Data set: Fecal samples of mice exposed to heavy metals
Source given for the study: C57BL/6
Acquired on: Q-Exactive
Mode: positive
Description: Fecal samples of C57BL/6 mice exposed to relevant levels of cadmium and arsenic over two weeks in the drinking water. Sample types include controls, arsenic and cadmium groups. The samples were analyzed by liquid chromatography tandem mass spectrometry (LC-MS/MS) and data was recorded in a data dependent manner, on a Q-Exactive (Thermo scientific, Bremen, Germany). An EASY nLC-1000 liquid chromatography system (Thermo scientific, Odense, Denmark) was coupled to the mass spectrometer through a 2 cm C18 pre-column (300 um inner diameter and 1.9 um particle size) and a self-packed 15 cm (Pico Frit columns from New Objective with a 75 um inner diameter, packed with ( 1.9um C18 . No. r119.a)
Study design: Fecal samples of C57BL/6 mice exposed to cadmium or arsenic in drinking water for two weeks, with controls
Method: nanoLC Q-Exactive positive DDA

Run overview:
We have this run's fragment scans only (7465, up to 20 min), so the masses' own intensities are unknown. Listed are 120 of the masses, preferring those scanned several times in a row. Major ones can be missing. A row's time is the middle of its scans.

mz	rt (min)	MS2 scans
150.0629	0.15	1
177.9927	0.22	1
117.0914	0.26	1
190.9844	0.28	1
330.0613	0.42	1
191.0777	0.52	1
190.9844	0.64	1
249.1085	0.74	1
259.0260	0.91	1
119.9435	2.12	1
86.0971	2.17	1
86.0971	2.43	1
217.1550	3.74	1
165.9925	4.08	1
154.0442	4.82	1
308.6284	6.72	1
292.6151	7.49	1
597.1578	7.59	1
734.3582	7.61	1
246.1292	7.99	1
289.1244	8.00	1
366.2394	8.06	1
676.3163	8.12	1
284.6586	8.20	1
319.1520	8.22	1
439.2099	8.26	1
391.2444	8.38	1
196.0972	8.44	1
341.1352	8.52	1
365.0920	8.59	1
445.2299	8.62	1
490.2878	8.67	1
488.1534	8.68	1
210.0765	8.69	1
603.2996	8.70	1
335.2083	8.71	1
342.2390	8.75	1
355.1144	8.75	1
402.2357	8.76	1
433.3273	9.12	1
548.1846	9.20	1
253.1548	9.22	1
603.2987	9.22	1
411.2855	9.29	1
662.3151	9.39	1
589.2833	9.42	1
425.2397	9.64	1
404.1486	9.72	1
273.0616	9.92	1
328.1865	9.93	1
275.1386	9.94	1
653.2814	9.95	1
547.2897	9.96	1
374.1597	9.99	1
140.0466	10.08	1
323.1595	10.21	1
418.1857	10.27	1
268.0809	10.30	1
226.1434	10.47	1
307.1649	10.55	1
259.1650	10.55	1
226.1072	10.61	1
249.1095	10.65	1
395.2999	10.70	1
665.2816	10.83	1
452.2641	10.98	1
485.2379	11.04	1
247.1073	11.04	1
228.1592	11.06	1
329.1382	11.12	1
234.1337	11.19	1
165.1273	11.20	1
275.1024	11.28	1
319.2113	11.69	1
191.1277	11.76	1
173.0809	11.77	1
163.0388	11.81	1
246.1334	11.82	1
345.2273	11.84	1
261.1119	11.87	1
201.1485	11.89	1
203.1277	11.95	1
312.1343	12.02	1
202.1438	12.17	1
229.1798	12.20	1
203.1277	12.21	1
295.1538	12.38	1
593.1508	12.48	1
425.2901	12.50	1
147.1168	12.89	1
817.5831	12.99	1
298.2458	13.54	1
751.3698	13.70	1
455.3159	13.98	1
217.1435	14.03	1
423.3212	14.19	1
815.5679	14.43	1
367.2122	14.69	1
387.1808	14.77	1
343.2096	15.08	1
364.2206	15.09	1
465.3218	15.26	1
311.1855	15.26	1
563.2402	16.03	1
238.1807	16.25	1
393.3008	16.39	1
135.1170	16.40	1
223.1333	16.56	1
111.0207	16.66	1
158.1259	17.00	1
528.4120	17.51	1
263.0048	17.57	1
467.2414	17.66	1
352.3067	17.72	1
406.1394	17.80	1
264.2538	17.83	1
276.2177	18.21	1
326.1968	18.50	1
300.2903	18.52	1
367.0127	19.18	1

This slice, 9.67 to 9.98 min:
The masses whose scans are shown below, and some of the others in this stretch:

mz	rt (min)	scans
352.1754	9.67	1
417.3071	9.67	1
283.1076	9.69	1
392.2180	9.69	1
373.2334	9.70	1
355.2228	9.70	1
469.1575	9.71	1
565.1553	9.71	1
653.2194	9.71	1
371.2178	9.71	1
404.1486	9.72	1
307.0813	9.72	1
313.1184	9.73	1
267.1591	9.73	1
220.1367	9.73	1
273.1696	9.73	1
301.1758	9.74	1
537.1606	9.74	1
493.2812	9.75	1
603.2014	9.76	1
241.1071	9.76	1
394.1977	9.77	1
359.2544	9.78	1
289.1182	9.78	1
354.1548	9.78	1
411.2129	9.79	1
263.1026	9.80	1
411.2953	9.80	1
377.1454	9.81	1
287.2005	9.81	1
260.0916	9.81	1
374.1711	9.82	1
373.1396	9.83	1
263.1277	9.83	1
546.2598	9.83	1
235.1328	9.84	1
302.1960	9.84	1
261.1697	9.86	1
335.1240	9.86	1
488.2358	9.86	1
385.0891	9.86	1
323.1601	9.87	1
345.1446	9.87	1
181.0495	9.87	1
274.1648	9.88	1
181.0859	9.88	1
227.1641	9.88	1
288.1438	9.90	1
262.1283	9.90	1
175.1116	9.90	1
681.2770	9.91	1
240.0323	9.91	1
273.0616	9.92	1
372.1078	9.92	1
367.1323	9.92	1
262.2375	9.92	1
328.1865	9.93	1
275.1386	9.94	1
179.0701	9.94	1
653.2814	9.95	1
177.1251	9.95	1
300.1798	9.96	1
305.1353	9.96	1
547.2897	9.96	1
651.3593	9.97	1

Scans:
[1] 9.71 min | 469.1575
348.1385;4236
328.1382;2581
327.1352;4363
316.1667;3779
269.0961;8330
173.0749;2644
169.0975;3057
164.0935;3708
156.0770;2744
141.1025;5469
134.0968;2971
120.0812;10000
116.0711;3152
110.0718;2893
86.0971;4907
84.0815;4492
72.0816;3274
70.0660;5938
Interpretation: Ion C20H29N4O5S2+, likely [M+H]+ of C20H28N4O5S2; structure open. Confidence 0.82.
Peak assignments: 70.0660 C4H8N+ | 72.0816 C4H10N+ | 84.0815 C5H10N+ | 86.0971 C5H12N+ | 110.0718 C5H8N3+ | 116.0711 C5H10NO2+ | 120.0812 C8H10N+ | 134.0968 C9H12N+ | 141.1025 C7H13N2O+ | 156.0770 C6H10N3O2+ | 169.0975 C8H13N2O2+ | 173.0749 C7H13N2OS+ | 269.0961 C12H17N2O3S+ | 316.1667 C17H22N3O3+ | 327.1352 C18H19N2O4+ | 348.1385 C17H22N3O3S+
Structure candidates for C20H28N4O5S2 [M+H]+, most likely first: CC(C)C1NC(=O)C(N)CSSCC(C(=O)O)NC(=O)C(Cc2ccccc2)NC1=O (in silico) (0.13) | other (0.87)

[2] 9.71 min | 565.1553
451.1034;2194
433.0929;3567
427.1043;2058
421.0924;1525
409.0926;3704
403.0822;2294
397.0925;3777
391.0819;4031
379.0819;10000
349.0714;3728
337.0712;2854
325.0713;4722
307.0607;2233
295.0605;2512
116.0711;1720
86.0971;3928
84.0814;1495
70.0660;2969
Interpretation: By mass alone: 116.0711 C5H10NO2+, 86.0971 C5H12N+, 84.0814 C5H10N+, 70.0660 C4H8N+. Possible markers: 86.0971 (leucine or isoleucine immonium), 70.0660 (proline immonium).

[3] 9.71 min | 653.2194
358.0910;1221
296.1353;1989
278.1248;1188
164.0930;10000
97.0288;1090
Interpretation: Tentatively CN(C)c1ncnc2c1ncn2C1OC(COP(=O)(O)OCC2OC(n3cnc4c(N(C)C)ncnc43)C(O)C2O)C(O)C1O or a related isomer (C24H33N10O10P, [M+H]+). Confidence 0.51. Class: Purine nucleotides.
Peak assignments: 97.0288 C5H5O2+
Structure candidates for C24H33N10O10P [M+H]+, most likely first: CN(C)c1ncnc2c1ncn2C1OC(COP(=O)(O)OCC2OC(n3cnc4c(N(C)C)ncnc43)C(O)C2O)C(O)C1O (0.35) | CN(C)c1ncnc2c1ncn2C1OC(COP(=O)(O)OC2C(CO)OC(n3cnc4c(N(C)C)ncnc43)C2O)C(O)C1O (in silico) (0.05) | CN(C)c1ncnc2c1ncn2C1OC(COP(=O)(O)OC2C(O)C(CO)OC2n2cnc3c(N(C)C)ncnc32)C(O)C1O (in silico) (0.05) | other (0.55)

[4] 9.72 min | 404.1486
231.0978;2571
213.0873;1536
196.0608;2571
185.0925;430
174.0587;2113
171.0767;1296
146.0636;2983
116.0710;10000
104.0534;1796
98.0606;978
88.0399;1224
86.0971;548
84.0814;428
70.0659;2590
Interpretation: Ion C16H26N3O7S+, likely [M+H]+ of C16H25N3O7S; structure open. Confidence 1.00.
Peak assignments: 70.0659 C4H8N+ | 84.0814 C5H10N+ | 86.0971 C5H12N+ | 88.0399 C3H6NO2+ | 98.0606 C5H8NO+ | 104.0534 C4H10NS+ | 116.0710 C5H10NO2+ | 146.0636 C6H12NOS+ | 171.0767 C7H11N2O3+ | 174.0587 C7H12NO2S+ | 185.0925 C8H13N2O3+ | 196.0608 C9H10NO4+ | 213.0873 C9H13N2O4+ | 231.0978 C9H15N2O5+
Structure candidates for C16H25N3O7S [M+H]+, most likely first: CSCCC(NC(C)=O)C(=O)NC(CC(=O)O)C(=O)N1CCCC1C(=O)O (in silico) (0.22) | other (0.78)

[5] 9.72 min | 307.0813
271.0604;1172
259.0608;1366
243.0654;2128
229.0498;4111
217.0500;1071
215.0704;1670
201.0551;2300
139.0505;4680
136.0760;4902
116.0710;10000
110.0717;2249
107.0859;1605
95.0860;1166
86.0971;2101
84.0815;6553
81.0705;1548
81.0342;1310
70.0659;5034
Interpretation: Neutral losses: 2 H2O to 271.0604, CH2O2 + H2O to 243.0654. By mass alone: 139.0505 C6H7N2O2+, 116.0710 C5H10NO2+, 107.0859 C8H11+, 95.0860 C7H11+, 86.0971 C5H12N+, 84.0815 C5H10N+, 81.0705 C6H9+, 81.0342 C5H5O+, 70.0659 C4H8N+. Possible markers: 86.0971 (leucine or isoleucine immonium), 84.0815 (lysine or pipecolate immonium), 70.0659 (proline immonium).

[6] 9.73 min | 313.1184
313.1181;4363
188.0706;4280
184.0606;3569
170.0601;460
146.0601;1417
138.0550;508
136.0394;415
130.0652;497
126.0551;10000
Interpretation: [M+H]+ of C17H16N2O4; best candidate, uncertain: Calipyridone C, Cc1cc(O)cc(=O)n1C(Cc1c[nH]c2ccccc12)C(=O)O. Confidence 0.52.
Peak assignments: 126.0551 C6H8NO2+ | 130.0652 C9H8N+ | 136.0394 C7H6NO2+ | 138.0550 C7H8NO2+ | 146.0601 C9H8NO+ | 170.0601 C11H8NO+ | 184.0606 C8H10NO4+ | 188.0706 C11H10NO2+ | 313.1181 C17H17N2O4+ precursor
Structure candidates for C17H16N2O4 [M+H]+, most likely first: Calipyridone C, Cc1cc(O)cc(=O)n1C(Cc1c[nH]c2ccccc12)C(=O)O (0.52) | other (0.48)

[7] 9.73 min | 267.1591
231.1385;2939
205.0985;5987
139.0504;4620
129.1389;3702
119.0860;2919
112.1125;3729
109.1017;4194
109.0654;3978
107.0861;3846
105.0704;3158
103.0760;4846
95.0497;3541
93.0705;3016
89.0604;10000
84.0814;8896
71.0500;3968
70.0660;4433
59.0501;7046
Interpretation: Neutral losses: 2 H2O to 231.1385. By mass alone: 129.1389 C7H17N2+, 119.0860 C9H11+, 112.1125 C7H14N+, 109.1017 C8H13+, 109.0654 C7H9O+, 107.0861 C8H11+, 105.0704 C8H9+, 103.0760 C5H11O2+, 95.0497 C6H7O+, 93.0705 C7H9+, 89.0604 C4H9O2+, 84.0814 C5H10N+, 71.0500 C4H7O+, 70.0660 C4H8N+, 59.0501 C3H7O+. Possible markers: 89.0604 (polyethylene glycol unit), 84.0814 (lysine or pipecolate immonium), 70.0660 (proline immonium).

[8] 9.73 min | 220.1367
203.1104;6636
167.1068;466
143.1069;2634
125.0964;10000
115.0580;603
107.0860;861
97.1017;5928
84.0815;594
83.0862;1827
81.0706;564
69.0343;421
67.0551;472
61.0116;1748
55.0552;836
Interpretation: Ion formula C10H22NO2S+; adduct and structure open. Confidence 0.96. Class: Lactones.
Peak assignments: 55.0552 C4H7+ | 61.0116 C2H5S+ | 67.0551 C5H7+ | 69.0343 C4H5O+ | 81.0706 C6H9+ | 83.0862 C6H11+ | 84.0815 C5H10N+ | 97.1017 C7H13+ | 107.0860 C8H11+ | 115.0580 C6H11S+ | 125.0964 C8H13O+ | 143.1069 C8H15O2+ | 203.1104 C10H19O2S+

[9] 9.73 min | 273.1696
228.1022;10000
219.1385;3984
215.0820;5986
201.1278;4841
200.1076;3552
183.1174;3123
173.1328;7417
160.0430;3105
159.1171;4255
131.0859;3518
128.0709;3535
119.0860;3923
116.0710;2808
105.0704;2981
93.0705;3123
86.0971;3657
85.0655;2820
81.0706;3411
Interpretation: Neutral losses: 3 H2O to 219.1385. By mass alone: 105.0704 C8H9+, 93.0705 C7H9+, 86.0971 C5H12N+, 85.0655 C5H9O+, 81.0706 C6H9+. Possible markers: 86.0971 (leucine or isoleucine immonium).

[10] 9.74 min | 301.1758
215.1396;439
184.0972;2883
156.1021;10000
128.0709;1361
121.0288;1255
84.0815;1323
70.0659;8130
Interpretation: Ion C14H25N2O5+, likely [M+H]+ of C14H24N2O5; structure open. Confidence 0.78.
Peak assignments: 70.0659 C4H8N+ | 84.0815 C5H10N+ | 121.0288 C7H5O2+ | 128.0709 C6H10NO2+ | 156.1021 C8H14NO2+ | 184.0972 C9H14NO3+ | 215.1396 C10H19N2O3+

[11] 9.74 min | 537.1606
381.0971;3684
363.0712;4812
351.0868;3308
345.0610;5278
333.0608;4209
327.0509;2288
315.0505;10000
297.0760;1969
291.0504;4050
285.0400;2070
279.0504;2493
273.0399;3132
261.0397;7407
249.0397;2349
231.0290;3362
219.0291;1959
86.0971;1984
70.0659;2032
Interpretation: By mass alone: 86.0971 C5H12N+, 70.0659 C4H8N+. Possible markers: 86.0971 (leucine or isoleucine immonium), 70.0659 (proline immonium).

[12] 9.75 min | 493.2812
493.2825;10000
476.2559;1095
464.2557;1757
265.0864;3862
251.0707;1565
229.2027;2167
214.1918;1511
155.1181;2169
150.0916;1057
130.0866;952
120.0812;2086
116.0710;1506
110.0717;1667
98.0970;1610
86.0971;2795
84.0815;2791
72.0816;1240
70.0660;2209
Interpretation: Ion formula probably C28H37N4O4+. Confidence 0.50.
Peak assignments: 70.0660 C4H8N+ | 72.0816 C4H10N+ | 84.0815 C5H10N+ | 86.0971 C5H12N+ | 98.0970 C6H12N+ | 110.0717 C5H8N3+ | 116.0710 C5H10NO2+ | 120.0812 C8H10N+ | 130.0866 C6H12NO2+ | 150.0916 C9H12NO+ | 155.1181 C8H15N2O+ | 214.1918 C11H24N3O+ | 229.2027 C11H25N4O+ | 251.0707 C16H11O3+ | 265.0864 C17H13O3+ | 464.2557 C27H34N3O4+ | 476.2559 C28H34N3O4+ | 493.2825 C28H37N4O4+ precursor
Structure candidates for C28H36N4O4 [M+H]+, most likely first: O=C1C2c3cc(ccc3OC2c2ccc(O)cc2)C2CC(O)=NCCCN1CCCCNCCCN2 (0.21) | other (0.79)

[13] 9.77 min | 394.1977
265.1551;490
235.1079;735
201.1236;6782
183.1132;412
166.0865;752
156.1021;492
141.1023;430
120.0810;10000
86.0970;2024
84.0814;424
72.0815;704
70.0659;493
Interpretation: Ion C19H28N3O6+, likely [M+H]+ of C19H27N3O6; structure open. Confidence 0.95.
Peak assignments: 70.0659 C4H8N+ | 72.0815 C4H10N+ | 84.0814 C5H10N+ | 86.0970 C5H12N+ | 120.0810 C8H10N+ | 141.1023 C7H13N2O+ | 156.1021 C8H14NO2+ | 166.0865 C9H12NO2+ | 183.1132 C9H15N2O2+ | 201.1236 C9H17N2O3+ | 235.1079 C12H15N2O3+ | 265.1551 C14H21N2O3+
Structure candidates for C19H27N3O6 [M+H]+, most likely first: Asp-Ile-Phe, CCC(C)C(NC(=O)C(N)CC(=O)O)C(=O)NC(Cc1ccccc1)C(=O)O (0.52) | Asp-Leu-Phe, CC(C)CC(NC(=O)C(N)CC(=O)O)C(=O)NC(Cc1ccccc1)C(=O)O (0.07) | other (0.41)

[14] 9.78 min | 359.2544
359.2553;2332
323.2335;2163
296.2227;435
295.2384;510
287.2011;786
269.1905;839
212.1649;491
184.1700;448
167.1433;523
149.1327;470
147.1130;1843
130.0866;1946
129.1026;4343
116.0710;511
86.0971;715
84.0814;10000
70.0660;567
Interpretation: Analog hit: FA 12:1 amide of lysine | [M+H]+ | delta +31.9898 | +O2. Likely C18H34N2O5, observed as [M+H]+. The link is tentative.
Peak assignments: 84.0814 C5H10N+ | 116.0710 C5H10NO2+ | 129.1026 C6H13N2O+ | 130.0866 C6H12NO2+ | 147.1130 C6H15N2O2+ | 212.1649 C12H22NO2+ | 296.2227 C17H30NO3+ | 323.2335 C18H31N2O3+ | 359.2553 C18H35N2O5+ precursor

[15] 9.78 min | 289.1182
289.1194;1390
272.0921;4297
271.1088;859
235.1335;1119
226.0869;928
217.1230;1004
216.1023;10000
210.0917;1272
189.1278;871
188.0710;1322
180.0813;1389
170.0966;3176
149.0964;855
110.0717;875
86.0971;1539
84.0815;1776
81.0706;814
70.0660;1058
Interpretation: Ion C15H17N2O4+, likely [M+H]+ of C15H16N2O4; structure open. Confidence 0.97.
Peak assignments: 70.0660 C4H8N+ | 81.0706 C6H9+ | 84.0815 C5H10N+ | 86.0971 C5H12N+ | 149.0964 C10H13O+ | 170.0966 C12H12N+ | 180.0813 C13H10N+ | 188.0710 C11H10NO2+ | 189.1278 C13H17O+ | 210.0917 C14H12NO+ | 216.1023 C13H14NO2+ | 217.1230 C14H17O2+ | 226.0869 C14H12NO2+ | 271.1088 C15H15N2O3+ | 272.0921 C15H14NO4+ | 289.1194 C15H17N2O4+ precursor
Structure candidates for C15H16N2O4 [M+H]+, most likely first: O=C(O)CCC1NC(C(=O)O)Cc2c1[nH]c1ccccc21 (0.38) | other (0.62)

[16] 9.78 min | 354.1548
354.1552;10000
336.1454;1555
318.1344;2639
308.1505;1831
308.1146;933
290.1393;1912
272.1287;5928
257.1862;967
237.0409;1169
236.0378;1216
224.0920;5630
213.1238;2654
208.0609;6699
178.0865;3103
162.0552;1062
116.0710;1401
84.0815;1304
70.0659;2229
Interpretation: Ion C17H24NO7+, likely [M+H]+ of C17H23NO7; structure open. Confidence 0.95.
Peak assignments: 70.0659 C4H8N+ | 84.0815 C5H10N+ | 116.0710 C5H10NO2+ | 162.0552 C9H8NO2+ | 178.0865 C10H12NO2+ | 208.0609 C10H10NO4+ | 224.0920 C11H14NO4+ | 237.0409 C11H9O6+ | 272.1287 C16H18NO3+ | 290.1393 C16H20NO4+ | 308.1146 C15H18NO6+ | 308.1505 C16H22NO5+ | 318.1344 C17H20NO5+ | 336.1454 C17H22NO6+ | 354.1552 C17H24NO7+ precursor

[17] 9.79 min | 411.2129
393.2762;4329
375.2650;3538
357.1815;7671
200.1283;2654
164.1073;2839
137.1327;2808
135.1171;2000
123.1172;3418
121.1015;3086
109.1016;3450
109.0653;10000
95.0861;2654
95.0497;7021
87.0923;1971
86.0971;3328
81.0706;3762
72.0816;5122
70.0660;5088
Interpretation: Candidate ion formulas, none certain: C19H28N6NaO3+ 0.25; C20H31N2O7+ 0.17. Neutral losses: 3 H2O to 357.1815. By mass alone: 137.1327 C10H17+, 135.1171 C10H15+, 123.1172 C9H15+, 121.1015 C9H13+, 109.1016 C8H13+, 95.0861 C7H11+, 95.0497 C6H7O+, 87.0923 C4H11N2+, 86.0971 C5H12N+, 81.0706 C6H9+, 72.0816 C4H10N+, 70.0660 C4H8N+. Possible markers: 86.0971 (leucine or isoleucine immonium), 70.0660 (proline immonium).

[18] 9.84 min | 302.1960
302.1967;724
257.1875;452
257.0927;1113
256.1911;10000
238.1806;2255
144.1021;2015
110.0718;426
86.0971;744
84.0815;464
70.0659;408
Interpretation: Ion C15H28NO5+, likely [M+H]+ of C15H27NO5; structure open. Confidence 0.80.
Peak assignments: 70.0659 C4H8N+ | 84.0815 C5H10N+ | 86.0971 C5H12N+ | 144.1021 C7H14NO2+ | 238.1806 C14H24NO2+ | 256.1911 C14H26NO3+ | 302.1967 C15H28NO5+ precursor

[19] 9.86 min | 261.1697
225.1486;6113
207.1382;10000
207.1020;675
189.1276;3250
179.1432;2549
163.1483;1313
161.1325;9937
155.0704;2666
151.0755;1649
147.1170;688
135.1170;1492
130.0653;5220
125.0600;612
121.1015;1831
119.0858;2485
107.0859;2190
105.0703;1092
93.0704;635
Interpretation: Ion C13H25O5+, likely [M+H]+ of C13H24O5; structure open. Confidence 0.99.
Peak assignments: 93.0704 C7H9+ | 105.0703 C8H9+ | 107.0859 C8H11+ | 119.0858 C9H11+ | 121.1015 C9H13+ | 125.0600 C7H9O2+ | 135.1170 C10H15+ | 147.1170 C11H15+ | 161.1325 C12H17+ | 163.1483 C12H19+ | 179.1432 C12H19O+ | 189.1276 C13H17O+ | 207.1382 C13H19O2+ | 225.1486 C13H21O3+

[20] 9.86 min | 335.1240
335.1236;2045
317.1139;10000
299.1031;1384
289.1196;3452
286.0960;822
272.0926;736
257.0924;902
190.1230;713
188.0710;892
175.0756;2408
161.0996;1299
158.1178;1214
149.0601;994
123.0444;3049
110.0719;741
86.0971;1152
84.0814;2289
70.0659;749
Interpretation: Ion formula probably C16H19N2O6+. Confidence 0.77.
Peak assignments: 70.0659 C4H8N+ | 84.0814 C5H10N+ | 86.0971 C5H12N+ | 123.0444 C7H7O2+ | 149.0601 C9H9O2+ | 175.0756 C11H11O2+ | 188.0710 C11H10NO2+ | 190.1230 C12H16NO+ | 257.0924 C14H13N2O3+ | 272.0926 C15H14NO4+ | 289.1196 C15H17N2O4+ | 299.1031 C16H15N2O4+ | 317.1139 C16H17N2O5+ | 335.1236 C16H19N2O6+ precursor

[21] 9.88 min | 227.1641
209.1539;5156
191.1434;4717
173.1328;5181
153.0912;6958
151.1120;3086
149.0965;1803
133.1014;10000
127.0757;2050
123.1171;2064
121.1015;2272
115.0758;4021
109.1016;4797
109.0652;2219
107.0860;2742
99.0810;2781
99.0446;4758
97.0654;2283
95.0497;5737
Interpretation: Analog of 7-methylidene-10-oxo-4-propan-2-ylundec-5-enoic acid (C=C(C=CC(CCC(=O)O)C(C)C)CCC(C)=O); mass difference -26.0157, -C2H2. Formula C13H22O3, [M+H]+. The formula is firmer than the structure.
Peak assignments: 95.0497 C6H7O+ | 97.0654 C6H9O+ | 99.0446 C5H7O2+ | 107.0860 C8H11+ | 109.0652 C7H9O+ | 109.1016 C8H13+ | 115.0758 C6H11O2+ | 121.1015 C9H13+ | 123.1171 C9H15+ | 127.0757 C7H11O2+ | 133.1014 C10H13+ | 149.0965 C10H13O+ | 151.1120 C10H15O+ | 153.0912 C9H13O2+ | 173.1328 C13H17+ | 191.1434 C13H19O+ | 209.1539 C13H21O2+

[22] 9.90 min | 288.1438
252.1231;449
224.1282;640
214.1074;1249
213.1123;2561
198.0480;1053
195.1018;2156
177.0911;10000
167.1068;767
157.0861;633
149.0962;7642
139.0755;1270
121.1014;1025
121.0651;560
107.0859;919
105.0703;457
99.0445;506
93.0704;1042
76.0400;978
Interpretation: Ion C13H22NO6+, likely [M+H]+ of C13H21NO6; structure open. Confidence 0.94.
Peak assignments: 76.0400 C2H6NO2+ | 93.0704 C7H9+ | 99.0445 C5H7O2+ | 105.0703 C8H9+ | 107.0859 C8H11+ | 121.0651 C8H9O+ | 121.1014 C9H13+ | 139.0755 C8H11O2+ | 149.0962 C10H13O+ | 157.0861 C8H13O3+ | 167.1068 C10H15O2+ | 177.0911 C11H13O2+ | 195.1018 C11H15O3+ | 213.1123 C11H17O4+ | 214.1074 C10H16NO4+ | 224.1282 C12H18NO3+ | 252.1231 C13H18NO4+

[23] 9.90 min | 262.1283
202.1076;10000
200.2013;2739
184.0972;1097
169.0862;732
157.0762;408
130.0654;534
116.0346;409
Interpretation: Ion C11H20NO6+, likely [M+H]+ of C11H19NO6; structure open. Confidence 0.96.
Peak assignments: 116.0346 C4H6NO3+ | 130.0654 C9H8N+ | 169.0862 C9H13O3+ | 184.0972 C9H14NO3+ | 202.1076 C9H16NO4+
Structure candidates for C11H19NO6 [M+H]+, most likely first: CC(=O)OCC(C)(C)C(O)C(=O)NCCC(=O)O (in silico) (0.15) | CC(=O)OC(=O)CCNC(=O)C(O)C(C)(C)CO (0.04) | other (0.81)

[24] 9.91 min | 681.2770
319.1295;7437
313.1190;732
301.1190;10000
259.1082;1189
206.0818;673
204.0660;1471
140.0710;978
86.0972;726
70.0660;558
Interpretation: By mass alone: 86.0972 C5H12N+, 70.0660 C4H8N+.

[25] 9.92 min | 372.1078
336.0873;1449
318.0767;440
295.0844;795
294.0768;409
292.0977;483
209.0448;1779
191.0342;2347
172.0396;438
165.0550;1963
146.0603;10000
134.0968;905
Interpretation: Ion C19H18NO7+, likely [M+H]+ of C19H17NO7; structure open. Confidence 0.80.
Peak assignments: 134.0968 C9H12N+ | 146.0603 C9H8NO+ | 165.0550 C9H9O3+ | 172.0396 C10H6NO2+ | 191.0342 C10H7O4+ | 209.0448 C10H9O5+ | 292.0977 C18H14NO3+ | 294.0768 C17H12NO4+ | 318.0767 C19H12NO4+ | 336.0873 C19H14NO5+

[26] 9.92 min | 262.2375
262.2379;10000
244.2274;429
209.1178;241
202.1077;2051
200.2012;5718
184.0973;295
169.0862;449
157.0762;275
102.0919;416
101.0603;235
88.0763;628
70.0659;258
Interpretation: Ion formula probably C14H32NO3+. The call may need more than this one scan. Confidence 0.76.
Peak assignments: 70.0659 C4H8N+ | 88.0763 C4H10NO+ | 101.0603 C5H9O2+ | 102.0919 C5H12NO+ | 200.2012 C12H26NO+ | 244.2274 C14H30NO2+ | 262.2379 C14H32NO3+ precursor
Structure candidates for C14H31NO3 [M+H]+, most likely first: N,N-bis(2-hydroxyethyl)decan-1-amine oxide, CCCCCCCCCC[N+]([O-])(CCO)CCO (0.35) | other (0.65)

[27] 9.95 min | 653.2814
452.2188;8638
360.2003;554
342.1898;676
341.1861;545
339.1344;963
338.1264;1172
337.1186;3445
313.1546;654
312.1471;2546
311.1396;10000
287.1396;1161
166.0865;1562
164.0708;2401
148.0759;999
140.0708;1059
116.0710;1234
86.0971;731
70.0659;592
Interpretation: Formula C36H39F3N2O6 ([M+H]+), rings plus double bonds: 17. No structure assigned.
Peak assignments: 70.0659 C4H8N+ | 86.0971 C5H12N+ | 116.0710 C5H10NO2+ | 140.0708 C7H10NO2+ | 148.0759 C9H10NO+ | 164.0708 C9H10NO2+ | 166.0865 C9H12NO2+ | 287.1396 C16H19N2O3+ | 312.1471 C15H22NO6+

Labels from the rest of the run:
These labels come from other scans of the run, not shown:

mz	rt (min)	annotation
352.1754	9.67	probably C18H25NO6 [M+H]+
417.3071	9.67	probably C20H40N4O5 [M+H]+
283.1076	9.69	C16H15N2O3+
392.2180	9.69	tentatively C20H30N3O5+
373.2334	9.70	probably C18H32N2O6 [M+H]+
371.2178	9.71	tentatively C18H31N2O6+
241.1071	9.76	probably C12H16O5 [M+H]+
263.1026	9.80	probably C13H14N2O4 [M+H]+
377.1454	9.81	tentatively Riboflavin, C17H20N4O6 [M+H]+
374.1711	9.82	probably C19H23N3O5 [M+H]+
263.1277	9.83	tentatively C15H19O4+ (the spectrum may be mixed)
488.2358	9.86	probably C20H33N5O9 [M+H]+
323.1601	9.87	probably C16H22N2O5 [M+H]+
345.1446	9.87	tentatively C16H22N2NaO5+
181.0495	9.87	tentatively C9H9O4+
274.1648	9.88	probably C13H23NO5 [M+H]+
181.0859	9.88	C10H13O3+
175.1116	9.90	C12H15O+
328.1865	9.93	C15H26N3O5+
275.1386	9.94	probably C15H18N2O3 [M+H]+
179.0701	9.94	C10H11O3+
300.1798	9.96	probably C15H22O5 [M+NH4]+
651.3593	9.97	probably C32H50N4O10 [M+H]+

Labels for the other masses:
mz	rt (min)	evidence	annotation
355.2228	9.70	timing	probably [M+H-H2O]+ of the molecule that gives 373.2334 (C18H32N2O6)
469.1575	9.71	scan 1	probably C20H28N4O5S2 [M+H]+
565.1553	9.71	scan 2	unknown
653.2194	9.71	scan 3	tentatively CN(C)c1ncnc2c1ncn2C1OC(COP(=O)(O)OCC2OC(n3cnc4c(N(C)C)ncnc43)C(O)C2O)C(O)C1O or an isomer, C24H33N10O10P [M+H]+
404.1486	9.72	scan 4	probably C16H25N3O7S [M+H]+
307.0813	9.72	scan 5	unknown
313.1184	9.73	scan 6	tentatively Calipyridone C, C17H16N2O4 [M+H]+
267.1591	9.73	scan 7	unknown
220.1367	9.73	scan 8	C10H22NO2S+
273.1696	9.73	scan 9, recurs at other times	unknown (perhaps background, or a peak's tail)
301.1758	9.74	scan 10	probably C14H24N2O5 [M+H]+
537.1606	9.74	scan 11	unknown
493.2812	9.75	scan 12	tentatively C28H37N4O4+
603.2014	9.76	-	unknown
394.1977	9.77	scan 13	probably C19H27N3O6 [M+H]+
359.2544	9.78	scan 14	probably C18H34N2O5 [M+H]+
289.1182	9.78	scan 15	probably C15H16N2O4 [M+H]+
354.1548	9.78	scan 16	probably C17H23NO7 [M+H]+
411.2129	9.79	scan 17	unknown
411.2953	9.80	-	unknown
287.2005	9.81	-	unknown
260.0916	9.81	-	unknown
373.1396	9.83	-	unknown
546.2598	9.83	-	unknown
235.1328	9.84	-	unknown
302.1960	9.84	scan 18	probably C15H27NO5 [M+H]+
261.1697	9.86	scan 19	probably C13H24O5 [M+H]+
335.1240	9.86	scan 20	tentatively C16H19N2O6+
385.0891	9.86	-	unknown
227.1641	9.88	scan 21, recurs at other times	probably C13H22O3 [M+H]+ (perhaps background, or a peak's tail)
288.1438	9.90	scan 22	probably C13H21NO6 [M+H]+
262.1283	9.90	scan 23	probably C11H19NO6 [M+H]+
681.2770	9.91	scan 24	unknown
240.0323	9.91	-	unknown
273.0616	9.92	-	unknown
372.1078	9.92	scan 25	probably C19H17NO7 [M+H]+
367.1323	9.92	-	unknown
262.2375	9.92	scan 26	tentatively C14H32NO3+
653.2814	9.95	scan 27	probably C36H39F3N2O6 [M+H]+
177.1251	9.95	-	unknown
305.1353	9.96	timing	probably [M+Na]+ of the molecule that gives 300.1798 (C15H22O5)
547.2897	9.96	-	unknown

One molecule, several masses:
- At 9.70 min, 2 masses probably come from one molecule, C18H32N2O6: 373.2334 [M+H]+ and 355.2228 [M+H-H2O]+.
- At 9.96 min, 2 masses probably come from one molecule, C15H22O5: 300.1798 [M+NH4]+ and 305.1353 [M+Na]+.